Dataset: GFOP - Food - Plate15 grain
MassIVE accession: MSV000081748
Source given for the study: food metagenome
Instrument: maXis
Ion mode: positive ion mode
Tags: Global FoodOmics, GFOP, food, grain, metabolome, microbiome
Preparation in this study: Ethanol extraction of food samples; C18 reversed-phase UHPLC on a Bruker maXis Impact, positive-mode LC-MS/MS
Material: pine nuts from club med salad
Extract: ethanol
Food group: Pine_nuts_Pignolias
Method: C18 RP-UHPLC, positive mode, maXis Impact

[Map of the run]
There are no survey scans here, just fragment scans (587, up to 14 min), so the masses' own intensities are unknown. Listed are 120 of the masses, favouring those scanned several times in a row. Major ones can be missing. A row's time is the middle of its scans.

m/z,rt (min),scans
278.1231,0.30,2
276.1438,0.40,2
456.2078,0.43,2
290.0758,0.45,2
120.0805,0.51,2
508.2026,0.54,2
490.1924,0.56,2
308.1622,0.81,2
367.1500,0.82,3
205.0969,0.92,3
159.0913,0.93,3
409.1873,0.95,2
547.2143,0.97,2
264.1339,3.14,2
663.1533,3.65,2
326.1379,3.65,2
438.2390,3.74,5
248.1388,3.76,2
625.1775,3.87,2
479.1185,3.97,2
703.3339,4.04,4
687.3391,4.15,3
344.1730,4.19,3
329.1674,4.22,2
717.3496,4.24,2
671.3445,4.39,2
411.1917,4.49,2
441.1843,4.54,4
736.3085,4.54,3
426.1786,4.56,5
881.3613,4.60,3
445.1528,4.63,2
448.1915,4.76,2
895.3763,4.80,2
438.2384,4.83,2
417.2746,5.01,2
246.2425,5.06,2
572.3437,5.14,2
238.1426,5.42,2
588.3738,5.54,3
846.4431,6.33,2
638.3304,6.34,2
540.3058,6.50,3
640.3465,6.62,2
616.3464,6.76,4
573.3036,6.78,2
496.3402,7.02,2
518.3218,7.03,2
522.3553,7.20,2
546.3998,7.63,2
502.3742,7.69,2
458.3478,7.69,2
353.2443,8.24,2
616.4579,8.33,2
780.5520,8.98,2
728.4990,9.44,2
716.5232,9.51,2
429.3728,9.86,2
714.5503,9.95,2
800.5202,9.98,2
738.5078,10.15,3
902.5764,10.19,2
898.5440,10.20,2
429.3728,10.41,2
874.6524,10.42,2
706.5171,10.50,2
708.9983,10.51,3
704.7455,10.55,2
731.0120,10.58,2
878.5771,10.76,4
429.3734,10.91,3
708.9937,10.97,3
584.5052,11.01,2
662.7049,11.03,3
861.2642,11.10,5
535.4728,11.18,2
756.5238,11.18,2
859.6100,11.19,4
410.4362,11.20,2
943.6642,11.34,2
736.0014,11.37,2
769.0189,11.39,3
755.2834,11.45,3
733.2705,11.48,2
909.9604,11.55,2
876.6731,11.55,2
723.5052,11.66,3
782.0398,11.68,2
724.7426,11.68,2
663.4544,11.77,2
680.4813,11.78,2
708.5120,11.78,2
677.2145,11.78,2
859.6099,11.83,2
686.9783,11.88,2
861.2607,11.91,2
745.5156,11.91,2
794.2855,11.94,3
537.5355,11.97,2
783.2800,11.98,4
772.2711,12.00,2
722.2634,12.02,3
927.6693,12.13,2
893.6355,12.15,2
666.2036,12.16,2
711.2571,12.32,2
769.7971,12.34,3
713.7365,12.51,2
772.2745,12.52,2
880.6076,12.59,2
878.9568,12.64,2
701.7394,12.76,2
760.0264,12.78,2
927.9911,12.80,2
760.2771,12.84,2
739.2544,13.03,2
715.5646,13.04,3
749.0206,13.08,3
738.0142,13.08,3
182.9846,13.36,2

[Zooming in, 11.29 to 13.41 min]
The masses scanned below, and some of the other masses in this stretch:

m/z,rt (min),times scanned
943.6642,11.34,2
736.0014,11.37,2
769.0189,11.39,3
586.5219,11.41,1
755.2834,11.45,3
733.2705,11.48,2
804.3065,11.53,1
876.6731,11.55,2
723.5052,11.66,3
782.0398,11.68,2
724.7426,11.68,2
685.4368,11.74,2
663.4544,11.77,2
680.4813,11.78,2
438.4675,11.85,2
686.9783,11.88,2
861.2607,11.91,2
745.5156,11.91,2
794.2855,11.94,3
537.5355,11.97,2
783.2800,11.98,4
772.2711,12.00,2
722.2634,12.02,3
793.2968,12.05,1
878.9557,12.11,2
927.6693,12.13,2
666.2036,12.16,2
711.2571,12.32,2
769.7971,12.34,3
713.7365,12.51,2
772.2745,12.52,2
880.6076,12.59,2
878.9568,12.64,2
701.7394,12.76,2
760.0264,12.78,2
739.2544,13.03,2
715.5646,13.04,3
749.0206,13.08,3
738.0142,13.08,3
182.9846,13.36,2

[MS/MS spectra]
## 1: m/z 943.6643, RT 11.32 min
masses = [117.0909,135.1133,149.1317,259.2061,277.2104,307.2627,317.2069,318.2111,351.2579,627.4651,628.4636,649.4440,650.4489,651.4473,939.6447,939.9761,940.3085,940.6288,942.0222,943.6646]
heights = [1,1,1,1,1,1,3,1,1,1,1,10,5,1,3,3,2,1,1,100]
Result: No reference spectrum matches. Formula: undetermined. Fragments with one fitting formula: 149.1317 C11H17+, 117.0909 C6H13O2+.

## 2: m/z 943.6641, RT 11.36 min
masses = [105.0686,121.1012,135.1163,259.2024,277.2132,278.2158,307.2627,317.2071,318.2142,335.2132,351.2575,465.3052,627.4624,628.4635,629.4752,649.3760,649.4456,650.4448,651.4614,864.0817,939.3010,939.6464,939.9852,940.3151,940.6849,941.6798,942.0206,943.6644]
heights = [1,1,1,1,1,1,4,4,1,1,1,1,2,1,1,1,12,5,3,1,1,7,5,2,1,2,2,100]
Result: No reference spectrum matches. Formula: undetermined. Fragments with one fitting formula: 135.1163 C10H15+, 121.1012 C9H13+, 105.0686 C8H9+.

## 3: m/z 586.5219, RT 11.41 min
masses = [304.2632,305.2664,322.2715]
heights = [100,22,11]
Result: Ion formula probably C38H68NO3+. A better scan would help confirm this.
Chance of each structure for C38H67NO3 [M+H]+: 0.11 CCCCCC=CCC=CCCCCCCCC(=O)NCCOC(=O)CCCCCCCC=CCC=CCCCCC (in silico); 0.09 CCCCCC=CCC=CCCCCCCCC(=O)N(CCO)C(=O)CCCCCCCC=CCC=CCCCCC; 0.80 none of these
Fragment ions: m/z 304.2632 C20H34NO+; m/z 322.2715 C20H36NO2+

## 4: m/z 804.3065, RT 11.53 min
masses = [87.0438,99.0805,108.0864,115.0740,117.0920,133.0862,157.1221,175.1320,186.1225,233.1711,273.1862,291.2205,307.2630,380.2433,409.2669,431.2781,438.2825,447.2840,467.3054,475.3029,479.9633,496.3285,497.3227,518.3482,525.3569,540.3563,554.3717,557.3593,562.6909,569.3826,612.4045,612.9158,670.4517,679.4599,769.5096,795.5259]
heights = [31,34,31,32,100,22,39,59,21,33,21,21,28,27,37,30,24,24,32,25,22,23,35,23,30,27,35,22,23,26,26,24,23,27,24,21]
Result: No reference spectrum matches. Formula: undetermined. Fragments with one fitting formula: 157.1221 C9H17O2+, 133.0862 C6H13O3+, 99.0805 C6H11O+, 87.0438 C4H7O2+.

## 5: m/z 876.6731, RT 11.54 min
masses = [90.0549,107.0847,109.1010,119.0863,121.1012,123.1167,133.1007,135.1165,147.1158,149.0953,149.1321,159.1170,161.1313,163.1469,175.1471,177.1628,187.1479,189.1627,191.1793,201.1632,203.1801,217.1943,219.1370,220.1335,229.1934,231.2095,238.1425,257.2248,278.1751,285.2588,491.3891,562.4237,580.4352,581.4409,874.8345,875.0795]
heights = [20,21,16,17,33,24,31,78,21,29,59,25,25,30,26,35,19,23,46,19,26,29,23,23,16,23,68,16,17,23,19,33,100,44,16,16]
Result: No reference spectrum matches. Formula: undetermined. Fragments with one fitting formula: 163.1469 C12H19+, 161.1313 C12H17+, 159.1170 C12H15+, 149.1321 C11H17+, 147.1158 C11H15+, 135.1165 C10H15+, 133.1007 C10H13+, 123.1167 C9H15+, 121.1012 C9H13+, 109.1010 C8H13+, 107.0847 C8H11+, 90.0549 C3H8NO2+.

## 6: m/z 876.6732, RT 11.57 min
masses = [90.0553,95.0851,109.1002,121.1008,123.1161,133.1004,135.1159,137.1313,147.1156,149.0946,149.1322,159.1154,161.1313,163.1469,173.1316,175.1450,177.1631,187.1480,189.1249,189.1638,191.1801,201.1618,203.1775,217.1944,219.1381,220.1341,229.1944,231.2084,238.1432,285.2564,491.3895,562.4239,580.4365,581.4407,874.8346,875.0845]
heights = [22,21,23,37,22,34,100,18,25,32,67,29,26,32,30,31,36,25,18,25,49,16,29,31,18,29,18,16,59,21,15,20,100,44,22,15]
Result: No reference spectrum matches. Formula: undetermined. Fragments with one fitting formula: 173.1316 C13H17+, 163.1469 C12H19+, 161.1313 C12H17+, 159.1154 C12H15+, 149.1322 C11H17+, 147.1156 C11H15+, 137.1313 C10H17+, 135.1159 C10H15+, 133.1004 C10H13+, 123.1161 C9H15+, 121.1008 C9H13+, 109.1002 C8H13+, 95.0851 C7H11+, 90.0553 C3H8NO2+.

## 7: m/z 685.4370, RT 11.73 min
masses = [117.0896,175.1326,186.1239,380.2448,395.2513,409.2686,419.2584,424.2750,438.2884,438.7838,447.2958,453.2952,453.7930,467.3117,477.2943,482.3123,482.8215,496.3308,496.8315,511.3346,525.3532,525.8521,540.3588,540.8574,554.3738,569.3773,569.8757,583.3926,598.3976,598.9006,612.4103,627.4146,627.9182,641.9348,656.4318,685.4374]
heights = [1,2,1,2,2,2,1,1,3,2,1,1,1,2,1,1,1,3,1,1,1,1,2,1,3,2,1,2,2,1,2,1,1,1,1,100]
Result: Ion formula C42H63NaO4P+; adduct and structure open. Another ion of the same compound would help confirm this.

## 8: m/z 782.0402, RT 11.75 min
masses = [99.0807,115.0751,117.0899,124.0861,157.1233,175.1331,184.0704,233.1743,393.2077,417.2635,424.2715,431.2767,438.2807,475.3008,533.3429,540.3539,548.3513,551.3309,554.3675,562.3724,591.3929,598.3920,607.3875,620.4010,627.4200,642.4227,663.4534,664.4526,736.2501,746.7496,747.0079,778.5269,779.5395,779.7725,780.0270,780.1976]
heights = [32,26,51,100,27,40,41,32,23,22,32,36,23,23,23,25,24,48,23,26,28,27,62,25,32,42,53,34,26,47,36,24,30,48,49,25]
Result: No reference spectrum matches. Formula: undetermined. Fragments with one fitting formula: 124.0861 C6H10N3+, 115.0751 C6H11O2+, 99.0807 C6H11O+.

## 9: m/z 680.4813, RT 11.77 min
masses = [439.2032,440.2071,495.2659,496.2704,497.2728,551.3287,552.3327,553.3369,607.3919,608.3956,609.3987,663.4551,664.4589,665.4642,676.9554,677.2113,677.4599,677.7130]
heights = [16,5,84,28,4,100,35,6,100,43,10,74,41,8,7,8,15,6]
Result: Likely Tris(2,4-di-tert-butylphenyl)phosphate, CC(C)(C)c1ccc(OP(=O)(Oc2ccc(C(C)(C)C)cc2C(C)(C)C)Oc2ccc(C(C)(C)C)cc2C(C)(C)C)c(C(C)(C)C)c1 (C42H63O4P, [M+NH4]+).
Chance of each structure for C42H63O4P [M+NH4]+: 0.80 Tris(2,4-di-tert-butylphenyl)phosphate, CC(C)(C)c1ccc(OP(=O)(Oc2ccc(C(C)(C)C)cc2C(C)(C)C)Oc2ccc(C(C)(C)C)cc2C(C)(C)C)c(C(C)(C)C)c1; 0.20 none of these
Fragment ions: m/z 439.2032 C26H32O4P+; m/z 495.2659 C30H40O4P+ (loss of C12H27N); m/z 551.3287 C34H48O4P+ (loss of C8H19N); m/z 607.3919 C38H56O4P+ (loss of C4H11N); m/z 663.4551 C42H64O4P+ (loss of NH3); m/z 664.4589 C42H65O4P+•

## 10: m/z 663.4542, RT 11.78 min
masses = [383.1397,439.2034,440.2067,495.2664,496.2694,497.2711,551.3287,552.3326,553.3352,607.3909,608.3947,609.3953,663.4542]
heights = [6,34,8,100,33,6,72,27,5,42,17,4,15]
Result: Appears at about the same time as scan 9, and together they fit one molecule, C42H63O4P, as [M+NH4]+ there and [M+H]+ here. Neutral formula C42H63O4P ([M+H]+); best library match Tris(2,4-di-tert-butylphenyl)phosphate, SMILES CC(C)(C)c1ccc(OP(=O)(Oc2ccc(C(C)(C)C)cc2C(C)(C)C)Oc2ccc(C(C)(C)C)cc2C(C)(C)C)c(C(C)(C)C)c1.
Fragment ions: m/z 383.1397 C22H24O4P+; m/z 439.2034 C26H32O4P+; m/z 495.2664 C30H40O4P+ (loss of C12H24); m/z 551.3287 C34H48O4P+ (loss of C8H16); m/z 607.3909 C38H56O4P+ (loss of C4H8); m/z 663.4542 precursor

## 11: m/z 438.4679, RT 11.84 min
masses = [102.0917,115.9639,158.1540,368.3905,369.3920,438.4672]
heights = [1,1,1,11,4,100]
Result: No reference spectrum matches. Formula: undetermined. Fragments with one fitting formula: 158.1540 C9H20NO+, 102.0917 C5H12NO+.

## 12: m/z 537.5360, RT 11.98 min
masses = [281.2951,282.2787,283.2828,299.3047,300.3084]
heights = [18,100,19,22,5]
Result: Tentatively N-[2-(hexadecanoylamino)ethyl]hexadecanamide, CCCCCCCCCCCCCCCC(=O)NCCNC(=O)CCCCCCCCCCCCCCC or a related isomer (C34H68N2O2, [M+H]+).
Fragment ions: m/z 281.2951 C18H37N2+; m/z 282.2787 C18H36NO+; m/z 299.3047 C18H39N2O+

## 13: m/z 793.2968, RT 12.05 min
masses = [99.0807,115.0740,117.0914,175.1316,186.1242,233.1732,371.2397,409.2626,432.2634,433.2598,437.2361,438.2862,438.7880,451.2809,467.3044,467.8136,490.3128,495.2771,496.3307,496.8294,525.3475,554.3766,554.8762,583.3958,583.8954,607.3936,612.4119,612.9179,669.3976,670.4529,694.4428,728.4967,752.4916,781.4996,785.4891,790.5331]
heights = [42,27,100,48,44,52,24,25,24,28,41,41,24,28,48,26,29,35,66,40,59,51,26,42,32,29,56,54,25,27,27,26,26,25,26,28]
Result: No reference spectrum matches. Formula: undetermined. Fragments with one fitting formula: 117.0914 C6H13O2+, 99.0807 C6H11O+.

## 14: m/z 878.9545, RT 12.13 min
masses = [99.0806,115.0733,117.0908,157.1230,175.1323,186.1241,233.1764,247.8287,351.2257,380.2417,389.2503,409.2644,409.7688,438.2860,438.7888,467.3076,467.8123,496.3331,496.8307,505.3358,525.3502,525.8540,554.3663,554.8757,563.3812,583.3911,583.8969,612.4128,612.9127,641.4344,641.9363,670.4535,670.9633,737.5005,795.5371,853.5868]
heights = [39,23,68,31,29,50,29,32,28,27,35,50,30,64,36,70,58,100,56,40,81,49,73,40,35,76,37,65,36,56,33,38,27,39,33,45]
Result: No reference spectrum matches. Formula: undetermined. Fragments with one fitting formula: 117.0908 C6H13O2+, 99.0806 C6H11O+.

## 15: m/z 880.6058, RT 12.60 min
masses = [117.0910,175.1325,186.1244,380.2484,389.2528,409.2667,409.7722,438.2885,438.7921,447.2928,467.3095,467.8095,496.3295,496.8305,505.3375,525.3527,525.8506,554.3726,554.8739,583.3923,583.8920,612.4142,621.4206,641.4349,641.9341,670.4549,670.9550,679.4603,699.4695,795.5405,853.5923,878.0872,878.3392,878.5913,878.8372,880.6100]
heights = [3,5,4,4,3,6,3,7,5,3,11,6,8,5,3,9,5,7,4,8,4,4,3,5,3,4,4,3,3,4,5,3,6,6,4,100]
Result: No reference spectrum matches. Formula: undetermined. Mass differences fit HCN to 853.5923. Fragments with one fitting formula: 117.0910 C6H13O2+.

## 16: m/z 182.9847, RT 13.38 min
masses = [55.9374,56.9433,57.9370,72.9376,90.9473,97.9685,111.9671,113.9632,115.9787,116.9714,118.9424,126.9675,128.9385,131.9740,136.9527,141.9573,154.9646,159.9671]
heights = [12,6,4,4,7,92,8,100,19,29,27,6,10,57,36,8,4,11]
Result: Likely inorganic or metal-containing ion.

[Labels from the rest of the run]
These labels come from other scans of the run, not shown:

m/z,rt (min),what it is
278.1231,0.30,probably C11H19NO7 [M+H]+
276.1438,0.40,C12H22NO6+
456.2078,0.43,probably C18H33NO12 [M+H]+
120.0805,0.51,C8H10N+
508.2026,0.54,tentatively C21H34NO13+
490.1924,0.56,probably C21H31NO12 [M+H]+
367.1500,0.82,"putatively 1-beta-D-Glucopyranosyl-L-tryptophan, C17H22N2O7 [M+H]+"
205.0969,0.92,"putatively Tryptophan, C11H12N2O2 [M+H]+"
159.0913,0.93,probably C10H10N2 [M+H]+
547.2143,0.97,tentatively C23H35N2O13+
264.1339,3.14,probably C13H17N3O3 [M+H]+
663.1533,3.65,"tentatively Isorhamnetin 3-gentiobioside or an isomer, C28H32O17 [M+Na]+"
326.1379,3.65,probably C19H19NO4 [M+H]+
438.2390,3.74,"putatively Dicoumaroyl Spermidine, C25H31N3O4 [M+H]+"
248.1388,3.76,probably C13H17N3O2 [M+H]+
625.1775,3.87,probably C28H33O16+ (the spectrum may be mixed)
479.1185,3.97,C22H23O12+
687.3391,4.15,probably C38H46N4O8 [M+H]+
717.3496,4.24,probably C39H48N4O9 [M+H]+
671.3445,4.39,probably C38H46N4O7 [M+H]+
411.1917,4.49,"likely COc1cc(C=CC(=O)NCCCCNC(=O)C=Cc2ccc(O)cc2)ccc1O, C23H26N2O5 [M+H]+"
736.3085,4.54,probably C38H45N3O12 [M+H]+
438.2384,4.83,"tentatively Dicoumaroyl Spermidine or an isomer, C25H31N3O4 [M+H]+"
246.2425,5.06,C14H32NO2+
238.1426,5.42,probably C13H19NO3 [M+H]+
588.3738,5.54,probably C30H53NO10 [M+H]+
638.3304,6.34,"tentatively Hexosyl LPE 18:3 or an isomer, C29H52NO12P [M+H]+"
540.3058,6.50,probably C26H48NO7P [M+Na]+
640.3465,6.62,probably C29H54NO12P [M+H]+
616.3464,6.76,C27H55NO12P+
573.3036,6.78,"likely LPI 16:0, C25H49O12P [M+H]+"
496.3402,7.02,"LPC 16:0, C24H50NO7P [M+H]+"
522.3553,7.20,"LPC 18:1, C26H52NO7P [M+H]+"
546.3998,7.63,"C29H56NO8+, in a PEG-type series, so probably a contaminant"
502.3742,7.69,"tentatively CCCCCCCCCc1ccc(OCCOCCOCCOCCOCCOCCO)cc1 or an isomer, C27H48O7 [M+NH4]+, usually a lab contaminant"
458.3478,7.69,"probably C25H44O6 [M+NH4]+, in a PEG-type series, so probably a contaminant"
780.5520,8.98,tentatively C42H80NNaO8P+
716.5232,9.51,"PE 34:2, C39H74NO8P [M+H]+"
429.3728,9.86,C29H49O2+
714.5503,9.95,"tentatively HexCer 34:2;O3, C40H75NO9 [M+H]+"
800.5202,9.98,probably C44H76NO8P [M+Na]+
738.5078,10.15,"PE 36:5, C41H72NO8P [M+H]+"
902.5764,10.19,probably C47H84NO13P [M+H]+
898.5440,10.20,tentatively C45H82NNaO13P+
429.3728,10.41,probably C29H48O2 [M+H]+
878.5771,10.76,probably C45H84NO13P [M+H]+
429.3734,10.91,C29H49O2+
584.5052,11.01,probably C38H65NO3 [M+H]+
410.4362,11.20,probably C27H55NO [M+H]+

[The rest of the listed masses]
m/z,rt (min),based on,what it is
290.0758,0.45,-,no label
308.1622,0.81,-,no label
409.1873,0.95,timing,probably [2M+H]+ of the molecule that gives 205.0969 (putatively Tryptophan)
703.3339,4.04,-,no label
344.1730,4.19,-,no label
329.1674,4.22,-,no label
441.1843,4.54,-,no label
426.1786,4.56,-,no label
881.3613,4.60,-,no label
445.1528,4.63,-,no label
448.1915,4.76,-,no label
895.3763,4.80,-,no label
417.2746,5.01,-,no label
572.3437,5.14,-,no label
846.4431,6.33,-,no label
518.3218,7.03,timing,probably [M+Na]+ of the molecule that gives 496.3402 (LPC 16:0)
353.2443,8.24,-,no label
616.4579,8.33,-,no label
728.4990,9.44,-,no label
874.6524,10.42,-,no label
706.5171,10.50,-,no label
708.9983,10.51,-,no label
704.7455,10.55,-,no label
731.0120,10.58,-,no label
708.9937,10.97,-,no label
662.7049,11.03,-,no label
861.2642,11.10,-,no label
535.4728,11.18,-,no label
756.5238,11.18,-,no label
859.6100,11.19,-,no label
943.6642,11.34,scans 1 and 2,no label
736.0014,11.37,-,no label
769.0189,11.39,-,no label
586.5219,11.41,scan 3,tentatively C38H68NO3+
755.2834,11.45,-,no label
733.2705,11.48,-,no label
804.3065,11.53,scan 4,no label
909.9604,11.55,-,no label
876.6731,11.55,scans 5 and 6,no label
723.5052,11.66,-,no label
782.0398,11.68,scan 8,no label
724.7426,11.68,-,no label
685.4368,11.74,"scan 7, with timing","probably [M+Na]+ of the molecule that gives 663.4544 (putatively Tris(2,4-di-tert-butylphenyl)phosphate), usually a lab contaminant"
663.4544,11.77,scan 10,"putatively Tris(2,4-di-tert-butylphenyl)phosphate, C42H63O4P [M+H]+, usually a lab contaminant"
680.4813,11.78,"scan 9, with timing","probably [M+NH4]+ of the molecule that gives 663.4544 (putatively Tris(2,4-di-tert-butylphenyl)phosphate), usually a lab contaminant"
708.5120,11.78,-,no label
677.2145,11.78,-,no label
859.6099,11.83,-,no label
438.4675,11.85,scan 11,no label
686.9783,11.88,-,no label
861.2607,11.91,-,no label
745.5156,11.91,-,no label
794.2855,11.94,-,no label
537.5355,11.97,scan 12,"tentatively N-[2-(hexadecanoylamino)ethyl]hexadecanamide or an isomer, C34H68N2O2 [M+H]+, usually a lab contaminant"
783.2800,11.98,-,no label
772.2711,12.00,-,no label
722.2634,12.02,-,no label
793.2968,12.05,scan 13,no label
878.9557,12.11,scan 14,no label
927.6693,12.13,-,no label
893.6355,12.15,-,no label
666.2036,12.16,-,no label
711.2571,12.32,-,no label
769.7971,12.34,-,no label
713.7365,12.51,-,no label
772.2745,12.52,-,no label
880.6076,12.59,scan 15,no label
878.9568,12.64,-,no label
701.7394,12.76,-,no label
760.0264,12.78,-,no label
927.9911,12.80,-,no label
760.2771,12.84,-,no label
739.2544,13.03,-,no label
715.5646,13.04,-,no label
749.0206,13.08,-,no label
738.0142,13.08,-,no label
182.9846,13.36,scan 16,probably an inorganic or metal-containing ion

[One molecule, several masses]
- At 0.92 min, 2 masses probably come from one molecule, putatively Tryptophan (C11H12N2O2): 205.0969 [M+H]+ and 409.1873 [2M+H]+.
- At 7.02 min, 2 masses probably come from one molecule, LPC 16:0 (C24H50NO7P): 496.3402 [M+H]+ and 518.3218 [M+Na]+.
- At 11.77 min, 3 masses probably come from one molecule, putatively Tris(2,4-di-tert-butylphenyl)phosphate (C42H63O4P), usually a lab contaminant: 663.4544 [M+H]+, 685.4368 [M+Na]+ and 680.4813 [M+NH4]+.